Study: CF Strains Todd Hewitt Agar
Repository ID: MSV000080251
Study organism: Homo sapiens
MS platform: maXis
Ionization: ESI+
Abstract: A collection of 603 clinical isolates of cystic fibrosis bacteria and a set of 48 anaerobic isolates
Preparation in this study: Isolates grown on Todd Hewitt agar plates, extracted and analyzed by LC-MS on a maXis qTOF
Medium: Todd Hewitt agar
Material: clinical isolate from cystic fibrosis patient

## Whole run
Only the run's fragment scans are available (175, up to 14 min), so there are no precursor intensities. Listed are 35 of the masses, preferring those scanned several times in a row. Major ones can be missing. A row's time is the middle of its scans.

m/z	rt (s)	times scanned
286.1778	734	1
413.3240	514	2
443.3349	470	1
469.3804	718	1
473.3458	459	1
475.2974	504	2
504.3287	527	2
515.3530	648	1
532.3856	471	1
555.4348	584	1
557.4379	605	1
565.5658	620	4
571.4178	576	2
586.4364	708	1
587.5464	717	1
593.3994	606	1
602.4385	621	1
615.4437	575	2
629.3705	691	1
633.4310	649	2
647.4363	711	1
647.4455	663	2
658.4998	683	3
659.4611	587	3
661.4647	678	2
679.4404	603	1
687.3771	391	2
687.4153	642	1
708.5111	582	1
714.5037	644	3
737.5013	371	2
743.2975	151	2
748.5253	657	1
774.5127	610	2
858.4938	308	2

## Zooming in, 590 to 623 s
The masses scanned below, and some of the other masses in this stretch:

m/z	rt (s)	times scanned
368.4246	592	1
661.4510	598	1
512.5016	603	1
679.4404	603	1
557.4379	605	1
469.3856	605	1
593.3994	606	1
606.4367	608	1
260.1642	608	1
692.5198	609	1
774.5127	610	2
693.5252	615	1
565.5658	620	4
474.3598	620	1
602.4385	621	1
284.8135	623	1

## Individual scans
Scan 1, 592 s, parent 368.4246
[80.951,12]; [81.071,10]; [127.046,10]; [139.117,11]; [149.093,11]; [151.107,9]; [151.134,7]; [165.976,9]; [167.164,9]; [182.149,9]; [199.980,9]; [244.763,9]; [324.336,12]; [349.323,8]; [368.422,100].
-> Tentative composition C25H54N+. A better scan would help confirm this.

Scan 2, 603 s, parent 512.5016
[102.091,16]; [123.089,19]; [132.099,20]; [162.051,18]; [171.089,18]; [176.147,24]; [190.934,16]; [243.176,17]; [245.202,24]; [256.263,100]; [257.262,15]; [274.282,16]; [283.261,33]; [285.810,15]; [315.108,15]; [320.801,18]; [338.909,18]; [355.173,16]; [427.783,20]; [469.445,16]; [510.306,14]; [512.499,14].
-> Tentative composition C32H66NO3+. A better scan would help confirm this. Much of the strong signal is not assigned to this ion.

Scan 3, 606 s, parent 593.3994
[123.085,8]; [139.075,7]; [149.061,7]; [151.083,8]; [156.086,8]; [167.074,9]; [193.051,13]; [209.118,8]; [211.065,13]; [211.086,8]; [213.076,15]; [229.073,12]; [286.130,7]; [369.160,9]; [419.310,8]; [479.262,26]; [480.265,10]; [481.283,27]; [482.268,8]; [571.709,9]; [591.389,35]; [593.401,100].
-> Tentative composition C32H58NaO8+. A better scan would help confirm this.

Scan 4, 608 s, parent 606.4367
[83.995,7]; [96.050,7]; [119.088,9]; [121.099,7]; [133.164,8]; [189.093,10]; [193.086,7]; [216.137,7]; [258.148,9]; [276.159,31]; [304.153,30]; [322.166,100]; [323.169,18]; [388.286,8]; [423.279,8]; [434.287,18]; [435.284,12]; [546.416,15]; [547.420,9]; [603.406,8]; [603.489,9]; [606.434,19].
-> Mass differences fit C2H4O2 to 546.416.

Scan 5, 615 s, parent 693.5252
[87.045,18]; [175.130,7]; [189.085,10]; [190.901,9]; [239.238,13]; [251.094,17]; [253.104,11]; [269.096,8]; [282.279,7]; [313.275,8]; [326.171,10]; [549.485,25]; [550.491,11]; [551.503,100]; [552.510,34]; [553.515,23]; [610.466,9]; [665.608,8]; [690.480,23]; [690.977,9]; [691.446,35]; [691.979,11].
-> Tentatively the lipid PE 32:0 (C37H74NO8P, [M+H]+). The selected precursor is its M+1 isotope peak. Confidence 0.65.

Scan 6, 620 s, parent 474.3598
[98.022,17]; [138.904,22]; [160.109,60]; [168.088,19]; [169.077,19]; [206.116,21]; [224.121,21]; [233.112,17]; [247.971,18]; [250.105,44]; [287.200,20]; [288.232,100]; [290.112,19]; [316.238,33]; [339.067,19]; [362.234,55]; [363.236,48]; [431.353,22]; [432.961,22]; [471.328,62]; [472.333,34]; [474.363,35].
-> Tentative composition C29H48NO4+. A better scan would help confirm this.

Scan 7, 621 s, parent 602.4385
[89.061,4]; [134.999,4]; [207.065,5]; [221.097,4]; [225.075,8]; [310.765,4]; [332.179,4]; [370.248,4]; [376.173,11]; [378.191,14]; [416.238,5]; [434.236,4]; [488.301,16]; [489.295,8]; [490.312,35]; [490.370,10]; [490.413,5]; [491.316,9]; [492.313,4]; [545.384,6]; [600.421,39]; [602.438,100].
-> Tentative composition C34H61NNaO6+. A better scan would help confirm this.

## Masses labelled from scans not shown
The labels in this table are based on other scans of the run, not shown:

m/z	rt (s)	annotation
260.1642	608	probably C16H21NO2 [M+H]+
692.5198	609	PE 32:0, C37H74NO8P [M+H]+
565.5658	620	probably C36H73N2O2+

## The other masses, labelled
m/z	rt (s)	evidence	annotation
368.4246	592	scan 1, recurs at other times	tentatively C25H54N+ (perhaps background, or a peak's tail)
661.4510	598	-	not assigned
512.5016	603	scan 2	tentatively C32H66NO3+ (the spectrum may be mixed)
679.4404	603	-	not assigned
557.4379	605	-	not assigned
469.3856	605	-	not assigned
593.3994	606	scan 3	tentatively C32H58NaO8+
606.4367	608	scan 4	not assigned
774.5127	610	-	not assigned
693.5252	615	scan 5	perhaps an isotope peak of C37H75NO8P+
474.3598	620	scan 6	tentatively C29H48NO4+
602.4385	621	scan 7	tentatively C34H61NNaO6+
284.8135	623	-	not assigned